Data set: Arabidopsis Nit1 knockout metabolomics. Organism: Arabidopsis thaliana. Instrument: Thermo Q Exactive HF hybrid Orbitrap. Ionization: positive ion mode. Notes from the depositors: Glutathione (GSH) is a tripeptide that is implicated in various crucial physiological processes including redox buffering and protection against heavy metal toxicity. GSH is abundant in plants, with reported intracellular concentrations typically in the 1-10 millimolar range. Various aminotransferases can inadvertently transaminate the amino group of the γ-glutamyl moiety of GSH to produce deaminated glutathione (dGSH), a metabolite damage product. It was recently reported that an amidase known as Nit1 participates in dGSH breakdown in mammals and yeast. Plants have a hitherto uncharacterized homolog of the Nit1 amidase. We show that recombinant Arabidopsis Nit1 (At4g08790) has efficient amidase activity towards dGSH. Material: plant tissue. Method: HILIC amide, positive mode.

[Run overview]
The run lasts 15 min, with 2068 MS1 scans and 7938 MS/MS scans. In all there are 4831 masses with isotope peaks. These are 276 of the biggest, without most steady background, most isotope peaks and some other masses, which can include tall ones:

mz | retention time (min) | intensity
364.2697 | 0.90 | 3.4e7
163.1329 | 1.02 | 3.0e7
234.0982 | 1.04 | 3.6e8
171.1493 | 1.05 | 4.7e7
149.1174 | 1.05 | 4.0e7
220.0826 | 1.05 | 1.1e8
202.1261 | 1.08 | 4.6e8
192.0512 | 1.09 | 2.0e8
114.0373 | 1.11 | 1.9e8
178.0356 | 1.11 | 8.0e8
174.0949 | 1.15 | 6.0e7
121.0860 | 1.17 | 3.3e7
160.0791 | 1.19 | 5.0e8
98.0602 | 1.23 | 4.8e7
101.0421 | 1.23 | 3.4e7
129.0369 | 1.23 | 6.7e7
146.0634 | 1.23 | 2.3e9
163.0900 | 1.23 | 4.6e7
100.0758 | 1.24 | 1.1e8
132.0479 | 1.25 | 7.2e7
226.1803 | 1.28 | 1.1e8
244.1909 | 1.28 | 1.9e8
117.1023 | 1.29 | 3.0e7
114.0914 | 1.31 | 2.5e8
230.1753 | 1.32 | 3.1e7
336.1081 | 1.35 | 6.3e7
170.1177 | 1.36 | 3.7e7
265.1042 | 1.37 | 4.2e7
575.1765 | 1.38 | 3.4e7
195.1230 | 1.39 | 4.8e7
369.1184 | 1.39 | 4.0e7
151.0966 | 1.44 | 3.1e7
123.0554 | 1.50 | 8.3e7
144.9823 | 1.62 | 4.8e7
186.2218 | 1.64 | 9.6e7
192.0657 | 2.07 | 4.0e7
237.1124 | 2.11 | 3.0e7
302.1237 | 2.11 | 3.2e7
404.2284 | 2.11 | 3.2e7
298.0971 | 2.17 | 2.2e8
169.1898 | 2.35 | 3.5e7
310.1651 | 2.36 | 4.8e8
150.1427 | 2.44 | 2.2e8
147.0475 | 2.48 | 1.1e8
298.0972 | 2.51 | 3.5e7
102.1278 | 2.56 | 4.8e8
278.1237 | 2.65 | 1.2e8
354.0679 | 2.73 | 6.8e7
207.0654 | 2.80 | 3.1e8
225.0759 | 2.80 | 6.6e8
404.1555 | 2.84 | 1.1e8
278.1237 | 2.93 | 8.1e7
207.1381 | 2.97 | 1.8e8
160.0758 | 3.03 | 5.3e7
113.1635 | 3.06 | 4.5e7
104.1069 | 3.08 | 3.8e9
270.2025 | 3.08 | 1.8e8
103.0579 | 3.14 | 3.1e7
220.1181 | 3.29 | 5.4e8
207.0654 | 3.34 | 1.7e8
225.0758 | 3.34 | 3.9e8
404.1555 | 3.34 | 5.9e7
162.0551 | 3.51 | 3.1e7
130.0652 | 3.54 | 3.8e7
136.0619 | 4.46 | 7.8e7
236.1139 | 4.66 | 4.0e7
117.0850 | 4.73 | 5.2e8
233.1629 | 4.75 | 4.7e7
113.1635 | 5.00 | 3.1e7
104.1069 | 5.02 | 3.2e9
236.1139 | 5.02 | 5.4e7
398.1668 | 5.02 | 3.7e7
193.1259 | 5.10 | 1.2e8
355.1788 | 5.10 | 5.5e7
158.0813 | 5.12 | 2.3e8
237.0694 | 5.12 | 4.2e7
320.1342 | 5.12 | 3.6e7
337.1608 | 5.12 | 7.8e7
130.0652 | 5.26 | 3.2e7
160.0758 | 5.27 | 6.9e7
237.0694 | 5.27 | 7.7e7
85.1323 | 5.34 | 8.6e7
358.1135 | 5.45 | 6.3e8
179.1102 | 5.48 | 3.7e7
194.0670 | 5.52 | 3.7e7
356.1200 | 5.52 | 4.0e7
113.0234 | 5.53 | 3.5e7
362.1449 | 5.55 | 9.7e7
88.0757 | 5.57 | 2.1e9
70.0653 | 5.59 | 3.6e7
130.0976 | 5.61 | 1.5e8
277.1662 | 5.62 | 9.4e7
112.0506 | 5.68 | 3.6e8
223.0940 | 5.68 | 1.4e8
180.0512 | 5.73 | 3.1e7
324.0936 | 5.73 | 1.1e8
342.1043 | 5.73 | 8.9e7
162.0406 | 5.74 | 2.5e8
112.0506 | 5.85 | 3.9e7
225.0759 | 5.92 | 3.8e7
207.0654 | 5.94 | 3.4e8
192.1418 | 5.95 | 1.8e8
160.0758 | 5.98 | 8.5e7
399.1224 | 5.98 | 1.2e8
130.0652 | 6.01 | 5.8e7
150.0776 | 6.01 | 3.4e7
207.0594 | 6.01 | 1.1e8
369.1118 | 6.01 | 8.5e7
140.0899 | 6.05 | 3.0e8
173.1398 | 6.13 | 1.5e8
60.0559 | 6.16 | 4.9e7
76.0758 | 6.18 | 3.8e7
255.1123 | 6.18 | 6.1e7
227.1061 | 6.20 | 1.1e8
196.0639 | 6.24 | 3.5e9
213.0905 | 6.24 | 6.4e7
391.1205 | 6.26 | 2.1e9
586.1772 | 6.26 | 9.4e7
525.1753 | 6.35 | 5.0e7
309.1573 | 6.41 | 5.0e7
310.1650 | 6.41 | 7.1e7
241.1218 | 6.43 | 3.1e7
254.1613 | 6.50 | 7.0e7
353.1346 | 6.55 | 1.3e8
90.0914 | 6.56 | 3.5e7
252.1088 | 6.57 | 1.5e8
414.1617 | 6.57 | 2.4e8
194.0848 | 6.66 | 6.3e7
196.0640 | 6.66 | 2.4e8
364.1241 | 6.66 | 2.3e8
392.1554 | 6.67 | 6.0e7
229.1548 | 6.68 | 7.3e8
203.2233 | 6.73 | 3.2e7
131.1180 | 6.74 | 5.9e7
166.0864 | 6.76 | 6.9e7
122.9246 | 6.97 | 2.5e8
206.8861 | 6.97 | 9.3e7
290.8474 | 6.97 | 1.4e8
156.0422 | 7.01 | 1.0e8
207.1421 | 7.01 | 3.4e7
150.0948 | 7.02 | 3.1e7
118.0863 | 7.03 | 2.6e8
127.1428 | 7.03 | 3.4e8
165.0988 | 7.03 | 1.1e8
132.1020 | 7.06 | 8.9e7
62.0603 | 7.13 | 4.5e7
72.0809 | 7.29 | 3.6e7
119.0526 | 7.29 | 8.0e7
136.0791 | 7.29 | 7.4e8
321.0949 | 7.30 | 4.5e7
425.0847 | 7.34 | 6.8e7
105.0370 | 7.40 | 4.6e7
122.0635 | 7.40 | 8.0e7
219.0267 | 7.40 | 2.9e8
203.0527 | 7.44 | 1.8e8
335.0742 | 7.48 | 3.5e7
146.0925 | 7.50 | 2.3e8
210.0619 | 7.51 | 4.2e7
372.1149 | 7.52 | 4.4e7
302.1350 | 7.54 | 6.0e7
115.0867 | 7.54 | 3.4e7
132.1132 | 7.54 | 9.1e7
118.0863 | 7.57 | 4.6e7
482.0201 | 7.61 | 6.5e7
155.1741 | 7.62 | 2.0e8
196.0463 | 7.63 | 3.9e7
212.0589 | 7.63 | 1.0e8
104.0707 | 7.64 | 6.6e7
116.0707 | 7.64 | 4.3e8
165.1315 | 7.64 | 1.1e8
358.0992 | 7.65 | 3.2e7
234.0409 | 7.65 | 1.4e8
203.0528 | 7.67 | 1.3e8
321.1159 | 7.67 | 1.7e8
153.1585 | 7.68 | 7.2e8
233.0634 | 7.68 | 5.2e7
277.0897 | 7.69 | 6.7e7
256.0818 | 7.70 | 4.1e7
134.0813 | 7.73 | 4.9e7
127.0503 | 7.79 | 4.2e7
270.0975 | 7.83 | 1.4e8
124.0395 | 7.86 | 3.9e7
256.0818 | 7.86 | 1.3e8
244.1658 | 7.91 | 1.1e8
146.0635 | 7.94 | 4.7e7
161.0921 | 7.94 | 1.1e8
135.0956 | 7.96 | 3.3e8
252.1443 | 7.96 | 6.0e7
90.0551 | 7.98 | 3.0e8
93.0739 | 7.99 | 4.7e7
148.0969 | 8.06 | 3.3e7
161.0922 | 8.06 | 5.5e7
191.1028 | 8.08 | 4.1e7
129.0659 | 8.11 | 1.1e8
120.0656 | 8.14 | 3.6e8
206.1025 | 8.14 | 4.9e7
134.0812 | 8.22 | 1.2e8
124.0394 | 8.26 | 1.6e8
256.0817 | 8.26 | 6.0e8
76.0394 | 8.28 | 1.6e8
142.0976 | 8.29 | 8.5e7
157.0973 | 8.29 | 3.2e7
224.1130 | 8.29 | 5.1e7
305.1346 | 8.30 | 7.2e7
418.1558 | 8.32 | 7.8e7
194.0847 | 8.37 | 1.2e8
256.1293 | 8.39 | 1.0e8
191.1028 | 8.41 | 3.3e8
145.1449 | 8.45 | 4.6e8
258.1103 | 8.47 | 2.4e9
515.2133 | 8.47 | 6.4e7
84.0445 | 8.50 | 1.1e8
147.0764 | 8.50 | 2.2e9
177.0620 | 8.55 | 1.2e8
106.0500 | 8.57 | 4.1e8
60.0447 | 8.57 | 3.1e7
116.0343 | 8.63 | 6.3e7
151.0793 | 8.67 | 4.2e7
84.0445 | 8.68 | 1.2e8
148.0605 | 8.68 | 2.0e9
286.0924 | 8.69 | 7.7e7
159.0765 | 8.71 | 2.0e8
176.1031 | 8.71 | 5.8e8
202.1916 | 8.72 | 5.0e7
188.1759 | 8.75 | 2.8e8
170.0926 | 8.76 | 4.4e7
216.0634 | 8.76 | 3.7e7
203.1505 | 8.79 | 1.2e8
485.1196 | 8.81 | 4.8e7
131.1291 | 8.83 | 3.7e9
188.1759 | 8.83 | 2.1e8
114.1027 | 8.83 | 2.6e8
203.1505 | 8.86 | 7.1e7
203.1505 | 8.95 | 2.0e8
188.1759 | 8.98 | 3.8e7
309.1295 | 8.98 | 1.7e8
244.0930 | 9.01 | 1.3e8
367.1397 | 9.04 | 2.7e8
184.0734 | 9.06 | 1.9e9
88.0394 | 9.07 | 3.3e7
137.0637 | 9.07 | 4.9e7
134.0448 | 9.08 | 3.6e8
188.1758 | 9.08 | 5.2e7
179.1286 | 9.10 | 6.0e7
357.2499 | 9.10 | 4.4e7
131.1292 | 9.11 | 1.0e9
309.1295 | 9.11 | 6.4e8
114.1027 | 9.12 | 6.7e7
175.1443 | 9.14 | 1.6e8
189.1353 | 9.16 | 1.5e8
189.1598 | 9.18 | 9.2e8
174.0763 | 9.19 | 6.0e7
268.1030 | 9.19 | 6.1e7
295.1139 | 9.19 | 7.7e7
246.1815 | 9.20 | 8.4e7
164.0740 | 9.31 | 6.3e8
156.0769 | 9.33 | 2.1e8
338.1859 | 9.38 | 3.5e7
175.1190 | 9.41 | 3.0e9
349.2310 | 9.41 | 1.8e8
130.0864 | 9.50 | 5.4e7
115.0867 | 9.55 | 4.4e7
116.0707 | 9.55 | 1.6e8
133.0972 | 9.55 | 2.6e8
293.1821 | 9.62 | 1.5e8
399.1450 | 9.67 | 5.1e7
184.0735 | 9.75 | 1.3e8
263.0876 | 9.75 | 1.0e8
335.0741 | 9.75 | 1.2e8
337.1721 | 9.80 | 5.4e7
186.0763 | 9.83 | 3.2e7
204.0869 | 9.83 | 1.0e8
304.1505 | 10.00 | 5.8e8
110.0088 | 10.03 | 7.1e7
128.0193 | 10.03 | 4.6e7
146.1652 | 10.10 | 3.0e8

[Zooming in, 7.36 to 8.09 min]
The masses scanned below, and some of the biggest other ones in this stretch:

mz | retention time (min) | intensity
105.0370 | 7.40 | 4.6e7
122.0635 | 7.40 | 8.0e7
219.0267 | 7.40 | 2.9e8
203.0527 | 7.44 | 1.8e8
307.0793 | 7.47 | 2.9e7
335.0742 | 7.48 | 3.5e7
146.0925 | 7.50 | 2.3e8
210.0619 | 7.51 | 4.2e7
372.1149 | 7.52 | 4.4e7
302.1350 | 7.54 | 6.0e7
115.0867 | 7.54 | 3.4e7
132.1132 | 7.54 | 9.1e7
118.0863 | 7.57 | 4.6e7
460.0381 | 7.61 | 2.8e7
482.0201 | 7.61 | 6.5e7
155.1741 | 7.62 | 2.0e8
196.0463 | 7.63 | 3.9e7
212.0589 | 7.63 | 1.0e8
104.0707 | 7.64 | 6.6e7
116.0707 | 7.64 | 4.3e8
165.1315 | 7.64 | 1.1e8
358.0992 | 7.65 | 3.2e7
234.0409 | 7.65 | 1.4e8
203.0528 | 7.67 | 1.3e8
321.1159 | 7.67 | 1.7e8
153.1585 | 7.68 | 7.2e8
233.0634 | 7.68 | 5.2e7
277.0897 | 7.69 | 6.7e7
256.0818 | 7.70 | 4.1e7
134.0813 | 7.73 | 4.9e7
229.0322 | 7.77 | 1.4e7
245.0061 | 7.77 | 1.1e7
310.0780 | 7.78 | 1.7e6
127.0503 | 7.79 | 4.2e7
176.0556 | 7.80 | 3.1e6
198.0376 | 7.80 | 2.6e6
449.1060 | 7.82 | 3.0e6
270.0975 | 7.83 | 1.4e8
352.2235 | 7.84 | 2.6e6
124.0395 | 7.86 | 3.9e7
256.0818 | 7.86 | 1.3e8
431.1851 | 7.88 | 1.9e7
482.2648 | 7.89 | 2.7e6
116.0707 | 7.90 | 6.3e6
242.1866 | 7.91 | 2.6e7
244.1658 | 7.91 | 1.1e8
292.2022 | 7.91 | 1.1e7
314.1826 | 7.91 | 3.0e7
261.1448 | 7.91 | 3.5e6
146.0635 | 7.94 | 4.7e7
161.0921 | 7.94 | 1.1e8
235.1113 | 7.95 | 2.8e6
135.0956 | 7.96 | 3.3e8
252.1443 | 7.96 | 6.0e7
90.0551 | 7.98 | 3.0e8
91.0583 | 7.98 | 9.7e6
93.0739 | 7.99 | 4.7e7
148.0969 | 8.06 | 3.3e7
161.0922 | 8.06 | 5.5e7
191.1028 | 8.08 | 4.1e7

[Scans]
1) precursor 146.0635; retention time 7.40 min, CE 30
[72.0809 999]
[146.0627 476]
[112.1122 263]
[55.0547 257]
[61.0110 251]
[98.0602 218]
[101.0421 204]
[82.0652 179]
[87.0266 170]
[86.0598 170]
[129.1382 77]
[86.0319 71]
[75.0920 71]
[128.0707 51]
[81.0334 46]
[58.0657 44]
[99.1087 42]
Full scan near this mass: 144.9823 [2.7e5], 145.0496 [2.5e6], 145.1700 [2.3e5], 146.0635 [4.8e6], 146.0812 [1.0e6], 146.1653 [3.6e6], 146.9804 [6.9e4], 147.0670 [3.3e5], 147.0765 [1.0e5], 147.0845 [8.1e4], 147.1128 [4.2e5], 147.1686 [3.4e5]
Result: Tentatively 5-methylsulfinylpentyl nitrile, C[S+]([O-])CCCCC#N or a related isomer (C6H11NOS, [M+H]+). Confidence 0.51. The spectrum may be mixed.
Fragment ions: 146.0627: C6H12NOS+ (precursor); 101.0421: C5H9S+ loss of CH3NO; 98.0602: C5H8NO+ loss of CH4S; 87.0266: C4H7S+ loss of C2H5NO; 86.0598: C4H8NO+ loss of C2H4S; 82.0652: C5H8N+ loss of CH4OS; 81.0334: C5H5O+; 72.0809: C4H10N+ loss of C2H2OS; 61.0110: C2H5S+ loss of C4H7NO; 58.0657: C3H8N+ loss of C3H4OS; 55.0547: C4H7+ loss of C2H5NOS
Candidates for C6H11NOS [M+H]+, with the chance of each: 0.38 5-methylsulfinylpentyl nitrile, C[S+]([O-])CCCCC#N; 0.62 other

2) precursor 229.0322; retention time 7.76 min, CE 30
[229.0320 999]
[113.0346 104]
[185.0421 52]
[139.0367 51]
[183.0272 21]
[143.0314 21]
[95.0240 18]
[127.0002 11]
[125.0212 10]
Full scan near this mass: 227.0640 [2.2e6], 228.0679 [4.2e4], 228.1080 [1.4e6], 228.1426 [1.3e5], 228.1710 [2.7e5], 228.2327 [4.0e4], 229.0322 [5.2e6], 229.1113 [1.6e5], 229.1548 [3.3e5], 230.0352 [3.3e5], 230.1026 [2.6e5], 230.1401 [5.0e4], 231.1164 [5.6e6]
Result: Likely formula C7H10O7 ([M+Na]+, ion C7H10NaO7+). Confidence 0.97.
Fragment ions: 229.0320: C7H10NaO7+ (precursor); 185.0421: C6H10NaO5+ loss of CO2; 183.0272: C6H8NaO5+ loss of CH2O2; 143.0314: C4H8NaO4+ loss of C3H2O3; 139.0367: C5H8NaO3+ loss of C2H2O4; 127.0002: C3H4NaO4+ loss of C4H6O3; 125.0212: C4H6NaO3+ loss of C3H4O4
Candidates for C7H10O7 [M+Na]+, with the chance of each: 0.13 O=C(O)CC(=O)OCCC(O)C(=O)O (in silico); 0.87 other

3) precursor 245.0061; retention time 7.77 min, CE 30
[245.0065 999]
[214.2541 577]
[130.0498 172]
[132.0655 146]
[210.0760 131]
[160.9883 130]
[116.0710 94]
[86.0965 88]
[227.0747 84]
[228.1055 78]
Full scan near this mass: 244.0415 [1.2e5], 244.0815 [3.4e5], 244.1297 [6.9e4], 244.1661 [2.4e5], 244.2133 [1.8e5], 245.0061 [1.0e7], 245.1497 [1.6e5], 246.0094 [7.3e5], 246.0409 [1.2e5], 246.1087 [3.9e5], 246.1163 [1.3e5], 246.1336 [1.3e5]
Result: Appears at about the same time as scan 2, and together they fit one molecule, C7H10O7, as [M+Na]+ there and [M+K]+ here. Without that clue: No annotation.

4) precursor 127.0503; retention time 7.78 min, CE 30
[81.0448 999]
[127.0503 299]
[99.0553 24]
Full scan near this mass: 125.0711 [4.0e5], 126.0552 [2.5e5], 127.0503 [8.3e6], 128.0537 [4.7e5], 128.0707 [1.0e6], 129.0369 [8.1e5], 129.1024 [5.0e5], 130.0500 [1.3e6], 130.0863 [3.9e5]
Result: [M+H]+ of C5H6N2O2, probably 4-imidazoleacetic acid, O=C(O)Cc1cnc[nH]1. Confidence 0.79.
Fragment ions: 127.0503: C5H7N2O2+ (precursor); 81.0448: C4H5N2+ loss of CH2O2
Candidates for C5H6N2O2 [M+H]+, with the chance of each: 0.79 4-imidazoleacetic acid, O=C(O)Cc1cnc[nH]1; 0.21 other

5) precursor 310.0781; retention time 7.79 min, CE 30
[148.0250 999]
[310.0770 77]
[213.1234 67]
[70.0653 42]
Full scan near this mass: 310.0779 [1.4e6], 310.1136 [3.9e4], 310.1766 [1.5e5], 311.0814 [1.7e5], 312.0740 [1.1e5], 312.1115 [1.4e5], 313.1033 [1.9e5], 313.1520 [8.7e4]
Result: Tentative composition C11H20NO5S2+. Confidence 0.51.
Fragment ions: 310.0770: C11H20NO5S2+ (precursor); 148.0250: C5H10NS2+ loss of C6H10O5; 70.0653: C4H8N+
Candidates for C11H19NO5S2 [M+H]+, with the chance of each: 0.12 CSC=CCC(=N)SC1OC(CO)C(O)C(O)C1O (in silico); 0.88 other

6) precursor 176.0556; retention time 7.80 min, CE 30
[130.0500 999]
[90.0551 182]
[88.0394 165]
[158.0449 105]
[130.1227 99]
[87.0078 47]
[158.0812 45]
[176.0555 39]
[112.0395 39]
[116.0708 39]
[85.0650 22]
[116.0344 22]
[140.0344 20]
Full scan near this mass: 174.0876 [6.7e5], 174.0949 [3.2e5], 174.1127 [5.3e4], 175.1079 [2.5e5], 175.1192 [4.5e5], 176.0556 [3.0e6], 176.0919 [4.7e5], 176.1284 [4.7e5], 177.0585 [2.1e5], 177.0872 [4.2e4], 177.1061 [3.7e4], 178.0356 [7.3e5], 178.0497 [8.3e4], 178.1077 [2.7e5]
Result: Tentatively Alanine, N-(carboxyacetyl)-, CC(NC(=O)CC(=O)O)C(=O)O (C6H9NO5, [M+H]+). Confidence 0.64.
Fragment ions: 176.0555: C6H10NO5+ (precursor); 158.0449: C6H8NO4+ loss of H2O; 130.0500: C5H8NO3+ loss of CH2O2; 90.0551: C3H8NO2+ loss of C3H2O3; 88.0394: C3H6NO2+ loss of C3H4O3; 87.0078: C3H3O3+ loss of C3H7NO2
Candidates for C6H9NO5 [M+H]+, with the chance of each: 0.64 Alanine, N-(carboxyacetyl)-, CC(NC(=O)CC(=O)O)C(=O)O; 0.05 3-hydroxy-2-(2-oxopropanoylamino)propanoic acid, CC(=O)C(=O)NC(CO)C(=O)O; 0.31 other

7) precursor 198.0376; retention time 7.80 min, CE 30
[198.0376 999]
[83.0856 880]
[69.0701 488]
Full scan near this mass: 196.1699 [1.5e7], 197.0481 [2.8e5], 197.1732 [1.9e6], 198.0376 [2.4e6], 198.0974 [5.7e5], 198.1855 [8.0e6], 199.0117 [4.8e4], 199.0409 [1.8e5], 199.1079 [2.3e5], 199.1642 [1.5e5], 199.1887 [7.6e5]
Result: Elutes with scan 6, and the two masses fit one molecule, C6H9NO5, as [M+H]+ there and [M+Na]+ here. So this ion is probably C6H9NNaO5+.

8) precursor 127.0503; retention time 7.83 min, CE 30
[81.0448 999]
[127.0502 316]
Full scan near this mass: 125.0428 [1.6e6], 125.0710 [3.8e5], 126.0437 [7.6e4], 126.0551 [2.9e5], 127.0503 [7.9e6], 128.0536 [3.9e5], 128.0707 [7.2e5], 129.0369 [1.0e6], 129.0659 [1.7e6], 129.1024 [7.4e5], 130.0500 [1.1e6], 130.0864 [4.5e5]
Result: Likely formula C5H6N2O2 ([M+H]+, ion C5H7N2O2+). A better scan would help confirm this. Confidence 0.78.
Fragment ions: 127.0502: C5H7N2O2+ (precursor); 81.0448: C4H5N2+ loss of CH2O2

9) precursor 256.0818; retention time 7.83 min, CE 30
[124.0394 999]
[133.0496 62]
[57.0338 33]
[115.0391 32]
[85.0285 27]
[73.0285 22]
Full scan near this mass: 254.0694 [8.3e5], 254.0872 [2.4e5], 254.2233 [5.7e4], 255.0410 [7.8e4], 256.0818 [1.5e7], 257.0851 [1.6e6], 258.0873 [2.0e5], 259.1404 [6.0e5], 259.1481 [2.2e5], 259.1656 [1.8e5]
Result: [M]+ of C11H14NO6, probably ribosylnicotinic acid, O=C([O-])c1ccc[n+](C2OC(CO)C(O)C2O)c1. Confidence 0.83. Likely class: Organooxygen compounds.
Fragment ions: 133.0496: C5H9O4+ from *C1OC(CO)C(O)C1O; 124.0394: C6H6NO2+ from *[n+]1cccc(C(=O)[O-])c1
Candidates for C11H13NO6 [M]+, with the chance of each: 0.83 ribosylnicotinic acid, O=C([O-])c1ccc[n+](C2OC(CO)C(O)C2O)c1; 0.17 other

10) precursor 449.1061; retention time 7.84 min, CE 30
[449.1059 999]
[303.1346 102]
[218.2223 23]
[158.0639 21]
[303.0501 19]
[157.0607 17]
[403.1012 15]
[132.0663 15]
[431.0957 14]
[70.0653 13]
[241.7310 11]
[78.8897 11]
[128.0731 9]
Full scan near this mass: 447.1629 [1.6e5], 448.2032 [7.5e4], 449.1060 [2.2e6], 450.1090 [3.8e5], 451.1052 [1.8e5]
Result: Losses from the precursor: H2O to 431.0957, CH2O2 to 403.1012. Low-mass fragments fit 157.0607 C6H9N2O3+, 70.0653 C4H8N+. Candidate ion formulas, none certain: C18H21N6O4S2+ 0.16.

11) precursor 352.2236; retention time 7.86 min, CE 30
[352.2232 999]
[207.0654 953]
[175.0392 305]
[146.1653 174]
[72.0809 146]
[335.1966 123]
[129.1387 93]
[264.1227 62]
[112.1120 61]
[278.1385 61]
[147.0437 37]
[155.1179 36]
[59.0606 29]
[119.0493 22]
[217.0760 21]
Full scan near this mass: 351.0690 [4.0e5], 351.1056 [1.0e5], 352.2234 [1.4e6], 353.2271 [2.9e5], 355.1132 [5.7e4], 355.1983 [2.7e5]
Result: [M+H]+ of C18H29N3O4, probably COc1cc(C=CC(=O)NCCCCNCCCN)cc(OC)c1O. Confidence 0.74.
Fragment ions: 352.2232: C18H30N3O4+ (precursor); 335.1966: C18H27N2O4+ loss of NH3; 278.1385: C15H20NO4+ from *CCCCNC(=O)C=Cc1cc(OC)c(O)c(OC)c1; 264.1227: C14H18NO4+ from *CCCNC(=O)C=Cc1cc(OC)c(O)c(OC)c1; 207.0654: C11H11O4+ from *C(=O)C=Cc1cc(OC)c(O)c(OC)c1; 175.0392: C10H7O3+; 146.1653: C7H20N3+ from *NCCCCNCCCN; 129.1387: C7H17N2+ from *CCCCNCCCN; 112.1120: C7H14N+; 72.0809: C4H10N+
Candidates for C18H29N3O4 [M+H]+, with the chance of each: 0.74 COc1cc(C=CC(=O)NCCCCNCCCN)cc(OC)c1O; 0.26 other

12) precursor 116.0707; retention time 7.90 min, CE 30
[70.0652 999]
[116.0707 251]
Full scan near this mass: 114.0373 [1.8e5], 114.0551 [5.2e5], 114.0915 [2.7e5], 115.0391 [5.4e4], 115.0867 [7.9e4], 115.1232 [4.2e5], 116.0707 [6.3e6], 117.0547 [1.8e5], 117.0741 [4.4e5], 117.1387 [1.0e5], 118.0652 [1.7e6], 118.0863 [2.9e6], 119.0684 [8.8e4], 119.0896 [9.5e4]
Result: Proline, O=C(O)C1CCCN1; C5H9NO2, [M+H]+. No standard was run. A better scan would help confirm this. Confidence 0.90.
Fragment ions: 116.0707: C5H10NO2+ (precursor); 70.0652: C4H8N+ pyrrolinium (proline/pyrrolidine immonium)
Candidates for C5H9NO2 [M+H]+, with the chance of each: 0.90 Proline, O=C(O)C1CCCN1; 0.10 other

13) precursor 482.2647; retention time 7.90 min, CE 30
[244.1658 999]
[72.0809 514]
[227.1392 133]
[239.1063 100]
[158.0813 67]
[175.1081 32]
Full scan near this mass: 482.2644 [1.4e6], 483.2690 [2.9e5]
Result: Low-mass fragments fit 158.0813 C7H12NO3+, 72.0809 C4H10N+. Candidate ion formulas, none certain: C27H36N3O5+ 0.17.

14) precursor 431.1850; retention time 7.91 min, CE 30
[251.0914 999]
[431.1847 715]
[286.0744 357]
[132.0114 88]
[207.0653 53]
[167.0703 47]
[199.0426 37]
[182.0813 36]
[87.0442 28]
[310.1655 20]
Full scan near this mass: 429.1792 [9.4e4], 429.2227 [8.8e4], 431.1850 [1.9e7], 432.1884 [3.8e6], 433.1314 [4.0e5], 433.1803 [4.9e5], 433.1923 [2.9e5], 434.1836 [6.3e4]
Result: Candidate ion formulas, none certain: C19H31N2O7S+ 0.86. Under C19H31N2O7S+: fragments: 286.0744 C12H16NO5S+, 251.0914 C13H15O5+, 207.0653 C11H11O4+, 167.0703 C9H11O3+, 132.0114 C4H6NO2S+.

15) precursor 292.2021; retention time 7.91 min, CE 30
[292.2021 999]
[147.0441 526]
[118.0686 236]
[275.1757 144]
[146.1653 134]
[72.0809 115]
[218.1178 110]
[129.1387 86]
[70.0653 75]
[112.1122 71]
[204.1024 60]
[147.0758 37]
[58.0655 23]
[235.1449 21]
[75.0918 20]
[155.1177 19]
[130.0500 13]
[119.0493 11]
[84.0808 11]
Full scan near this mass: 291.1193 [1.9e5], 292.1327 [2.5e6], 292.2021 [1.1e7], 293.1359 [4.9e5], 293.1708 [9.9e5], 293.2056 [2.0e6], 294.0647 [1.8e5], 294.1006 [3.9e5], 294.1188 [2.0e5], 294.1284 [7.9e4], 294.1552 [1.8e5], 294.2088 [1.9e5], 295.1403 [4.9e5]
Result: Tentatively p-Coumaroyl spermidine, NCCCNCCCCNC(=O)C=Cc1ccc(O)cc1 (C16H25N3O2, [M+H]+). Confidence 0.53.
Fragment ions: 292.2021: C16H26N3O2+ (precursor); 275.1757: C16H23N2O2+ loss of NH3; 218.1178: C13H16NO2+ loss of C3H10N2; 204.1024: C12H14NO2+ loss of C4H12N2; 147.0441: C9H7O2+ loss of C7H19N3; 146.1653: C7H20N3+ loss of C9H6O2; 129.1387: C7H17N2+ loss of C9H9NO2; 112.1122: C7H14N+ loss of C9H12N2O2; 72.0809: C4H10N+; 70.0653: C4H8N+; 58.0655: C3H8N+
Candidates for C16H25N3O2 [M+H]+, with the chance of each: 0.53 p-Coumaroyl spermidine, NCCCNCCCCNC(=O)C=Cc1ccc(O)cc1; 0.04 NCCCCNCCCNC(=O)C=Cc1ccc(O)cc1 (in silico); 0.43 other

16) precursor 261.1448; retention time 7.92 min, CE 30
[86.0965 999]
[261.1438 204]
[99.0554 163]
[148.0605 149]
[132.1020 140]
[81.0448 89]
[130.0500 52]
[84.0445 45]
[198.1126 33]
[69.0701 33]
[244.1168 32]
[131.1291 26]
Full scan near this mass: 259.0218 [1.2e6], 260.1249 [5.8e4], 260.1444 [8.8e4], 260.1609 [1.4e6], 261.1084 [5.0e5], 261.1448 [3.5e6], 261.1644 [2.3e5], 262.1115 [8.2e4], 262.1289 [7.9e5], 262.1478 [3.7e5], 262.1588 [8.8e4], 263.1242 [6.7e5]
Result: Likely Leu-Glu, CC(C)CC(N)C(=O)NC(CCC(=O)O)C(=O)O or a close isomer (C11H20N2O5, [M+H]+). Confidence 0.85. Likely class: Carboxylic acids and derivatives.
Fragment ions: 261.1438: C11H21N2O5+ (precursor); 148.0605: C5H10NO4+ loss of C6H11NO; 132.1020: C6H14NO2+ loss of C5H7NO3; 130.0500: C5H8NO3+ loss of C6H13NO2; 99.0554: C4H7N2O+ loss of C7H14O4; 86.0965: C5H12N+ loss of C6H9NO5; 84.0445: C4H6NO+ loss of C7H15NO4; 81.0448: C4H5N2+ loss of C7H16O5

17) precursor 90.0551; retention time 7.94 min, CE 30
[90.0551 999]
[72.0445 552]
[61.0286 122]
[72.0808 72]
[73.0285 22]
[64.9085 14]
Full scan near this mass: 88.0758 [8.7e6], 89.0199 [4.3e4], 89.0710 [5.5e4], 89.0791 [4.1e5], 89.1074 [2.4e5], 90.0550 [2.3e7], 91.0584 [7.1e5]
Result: The ion is C3H8NO2+. A better scan would help confirm this. Confidence 0.98.
Fragment ions: 90.0551: C3H8NO2+ (precursor); 72.0445: C3H6NO+ loss of H2O; 61.0286: C2H5O2+ loss of CH3N

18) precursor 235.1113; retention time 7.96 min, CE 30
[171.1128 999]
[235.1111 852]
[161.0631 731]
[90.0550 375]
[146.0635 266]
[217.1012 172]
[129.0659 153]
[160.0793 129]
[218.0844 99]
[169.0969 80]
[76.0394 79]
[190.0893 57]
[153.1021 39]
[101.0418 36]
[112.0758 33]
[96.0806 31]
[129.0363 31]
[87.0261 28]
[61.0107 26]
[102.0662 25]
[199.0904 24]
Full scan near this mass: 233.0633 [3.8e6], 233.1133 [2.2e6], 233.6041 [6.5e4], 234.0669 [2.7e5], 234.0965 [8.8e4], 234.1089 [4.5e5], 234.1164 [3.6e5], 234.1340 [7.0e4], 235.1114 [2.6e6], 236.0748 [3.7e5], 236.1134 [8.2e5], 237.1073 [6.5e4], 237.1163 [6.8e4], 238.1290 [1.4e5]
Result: Losses from the precursor: H2O to 217.1012, C2H5NO2 to 160.0793. Low-mass fragments fit 171.1128 C8H15N2O2+, 129.0659 C5H9N2O2+, 90.0550 C3H8NO2+, 76.0394 C2H6NO2+.

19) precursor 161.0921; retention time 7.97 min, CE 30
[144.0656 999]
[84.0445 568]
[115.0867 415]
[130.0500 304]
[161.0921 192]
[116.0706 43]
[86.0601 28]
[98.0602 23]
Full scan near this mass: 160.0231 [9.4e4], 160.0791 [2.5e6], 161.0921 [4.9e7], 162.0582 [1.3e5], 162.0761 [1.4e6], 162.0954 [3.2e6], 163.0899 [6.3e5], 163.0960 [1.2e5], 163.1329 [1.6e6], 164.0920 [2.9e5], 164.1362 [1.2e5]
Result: Tentatively N5-methylglutamine, CNC(=O)CCC(N)C(=O)O (C6H12N2O3, [M+H]+). Confidence 0.69.
Fragment ions: 161.0921: C6H13N2O3+ (precursor); 144.0656: C6H10NO3+ loss of NH3; 130.0500: C5H8NO3+ loss of CH5N; 116.0706: C5H10NO2+ loss of CH3NO; 115.0867: C5H11N2O+ loss of CH2O2; 84.0445: C4H6NO+ loss of C2H7NO2
Candidates for C6H12N2O3 [M+H]+, with the chance of each: 0.69 N5-methylglutamine, CNC(=O)CCC(N)C(=O)O; 0.31 other

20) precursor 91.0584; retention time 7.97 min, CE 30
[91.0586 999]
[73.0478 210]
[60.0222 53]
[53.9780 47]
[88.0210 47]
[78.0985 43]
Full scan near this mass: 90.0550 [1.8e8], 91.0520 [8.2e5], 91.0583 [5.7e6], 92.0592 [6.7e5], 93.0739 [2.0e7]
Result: The ion is C3H8NO2+. The selected precursor is its M+1 isotope peak.

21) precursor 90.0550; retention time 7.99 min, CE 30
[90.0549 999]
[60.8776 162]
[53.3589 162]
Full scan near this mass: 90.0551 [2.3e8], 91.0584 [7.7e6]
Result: Tentative composition C3H8NO2+. A better scan would help confirm this.

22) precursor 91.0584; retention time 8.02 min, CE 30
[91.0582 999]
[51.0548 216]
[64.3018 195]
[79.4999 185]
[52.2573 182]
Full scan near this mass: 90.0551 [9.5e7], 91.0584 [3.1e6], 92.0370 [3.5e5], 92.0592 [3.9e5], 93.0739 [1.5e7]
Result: Tentative composition C3H8NO2+. The selected precursor is its M+1 isotope peak.

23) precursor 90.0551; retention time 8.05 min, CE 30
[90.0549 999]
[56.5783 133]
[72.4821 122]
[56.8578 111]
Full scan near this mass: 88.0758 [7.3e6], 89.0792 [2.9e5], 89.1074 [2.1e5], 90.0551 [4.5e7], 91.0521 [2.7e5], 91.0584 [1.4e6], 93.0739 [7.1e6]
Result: The ion is C3H8NO2+. A better scan would help confirm this.

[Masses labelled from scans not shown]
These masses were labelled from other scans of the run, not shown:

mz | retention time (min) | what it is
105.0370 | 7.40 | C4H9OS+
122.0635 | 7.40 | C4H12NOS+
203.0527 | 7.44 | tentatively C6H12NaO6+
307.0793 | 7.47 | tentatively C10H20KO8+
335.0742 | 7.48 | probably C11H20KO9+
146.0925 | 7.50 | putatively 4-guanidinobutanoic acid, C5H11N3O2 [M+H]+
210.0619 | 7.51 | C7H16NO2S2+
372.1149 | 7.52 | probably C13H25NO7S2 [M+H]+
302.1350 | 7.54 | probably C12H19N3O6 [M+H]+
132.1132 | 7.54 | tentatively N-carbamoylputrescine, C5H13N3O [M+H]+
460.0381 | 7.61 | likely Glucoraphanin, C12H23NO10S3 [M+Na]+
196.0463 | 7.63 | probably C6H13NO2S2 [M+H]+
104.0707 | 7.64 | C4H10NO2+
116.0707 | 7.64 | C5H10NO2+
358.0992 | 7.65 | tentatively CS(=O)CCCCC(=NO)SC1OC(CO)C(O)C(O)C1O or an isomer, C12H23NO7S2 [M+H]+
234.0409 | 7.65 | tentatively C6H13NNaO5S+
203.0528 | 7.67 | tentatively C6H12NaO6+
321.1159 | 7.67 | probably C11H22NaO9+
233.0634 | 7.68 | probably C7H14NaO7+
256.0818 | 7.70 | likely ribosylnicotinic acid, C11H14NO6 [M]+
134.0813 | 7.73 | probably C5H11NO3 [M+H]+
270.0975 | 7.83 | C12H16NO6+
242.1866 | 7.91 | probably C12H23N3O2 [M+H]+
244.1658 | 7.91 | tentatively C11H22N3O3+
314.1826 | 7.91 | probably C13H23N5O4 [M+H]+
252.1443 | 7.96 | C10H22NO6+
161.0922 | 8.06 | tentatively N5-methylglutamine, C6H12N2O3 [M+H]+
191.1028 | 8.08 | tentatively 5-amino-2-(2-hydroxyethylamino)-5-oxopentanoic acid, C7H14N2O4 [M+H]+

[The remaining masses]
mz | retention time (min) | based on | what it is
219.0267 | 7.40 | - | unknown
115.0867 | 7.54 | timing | probably [M+H-NH3]+ of the molecule that gives 132.1132 (tentatively N-carbamoylputrescine)
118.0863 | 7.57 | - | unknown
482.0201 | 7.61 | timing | probably [M+2Na-H]+ of the molecule that gives 460.0381 (likely Glucoraphanin)
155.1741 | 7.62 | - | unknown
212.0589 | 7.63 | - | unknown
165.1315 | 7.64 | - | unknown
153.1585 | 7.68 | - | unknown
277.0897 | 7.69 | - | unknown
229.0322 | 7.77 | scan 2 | probably C7H10O7 [M+Na]+
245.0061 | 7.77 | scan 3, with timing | probably [M+K]+ of the molecule that gives 229.0322 (C7H10O7)
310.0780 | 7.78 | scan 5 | tentatively C11H20NO5S2+
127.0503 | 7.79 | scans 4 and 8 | likely 4-imidazoleacetic acid, C5H6N2O2 [M+H]+
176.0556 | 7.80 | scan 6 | tentatively Alanine, N-(carboxyacetyl)-, C6H9NO5 [M+H]+
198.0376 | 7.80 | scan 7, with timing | probably [M+Na]+ of the molecule that gives 176.0556 (tentatively Alanine, N-(carboxyacetyl)-)
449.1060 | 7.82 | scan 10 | unknown
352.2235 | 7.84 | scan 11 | likely COc1cc(C=CC(=O)NCCCCNCCCN)cc(OC)c1O, C18H29N3O4 [M+H]+
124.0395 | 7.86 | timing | probably an in-source fragment of the molecule that gives 256.0818 (likely ribosylnicotinic acid)
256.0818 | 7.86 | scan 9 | likely ribosylnicotinic acid, C11H14NO6 [M]+
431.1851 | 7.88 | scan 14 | unknown
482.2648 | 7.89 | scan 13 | unknown
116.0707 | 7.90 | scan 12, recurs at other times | likely Proline, C5H9NO2 [M+H]+ (perhaps background, or a peak's tail)
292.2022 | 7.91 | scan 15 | tentatively p-Coumaroyl spermidine, C16H25N3O2 [M+H]+
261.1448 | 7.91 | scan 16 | likely Leu-Glu or an isomer, C11H20N2O5 [M+H]+
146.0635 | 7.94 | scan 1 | tentatively 5-methylsulfinylpentyl nitrile or an isomer, C6H11NOS [M+H]+ (the spectrum may be mixed)
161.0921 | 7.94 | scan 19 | tentatively N5-methylglutamine, C6H12N2O3 [M+H]+
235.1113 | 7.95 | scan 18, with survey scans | probably an isotope peak of 233.1132
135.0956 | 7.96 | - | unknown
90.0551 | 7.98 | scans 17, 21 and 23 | probably C3H8NO2+
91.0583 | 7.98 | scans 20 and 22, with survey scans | probably an isotope peak of 90.0551
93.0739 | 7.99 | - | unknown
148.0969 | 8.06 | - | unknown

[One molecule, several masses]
- At 7.54 min, 2 masses probably come from one molecule, tentatively N-carbamoylputrescine (C5H13N3O): 132.1132 [M+H]+ and 115.0867 [M+H-NH3]+.
- At 7.61 min, 2 masses probably come from one molecule, likely Glucoraphanin (C12H23NO10S3): 460.0381 [M+Na]+ and 482.0201 [M+2Na-H]+.
- At 7.77 min, 2 masses probably come from one molecule, C7H10O7: 229.0322 [M+Na]+ and 245.0061 [M+K]+.
- At 7.80 min, 2 masses probably come from one molecule, tentatively Alanine, N-(carboxyacetyl)- (C6H9NO5): 176.0556 [M+H]+ and 198.0376 [M+Na]+.
- At 7.86 min, 2 masses probably come from one molecule, likely ribosylnicotinic acid (C11H14NO6): 256.0818 [M]+ and 124.0395 fragment.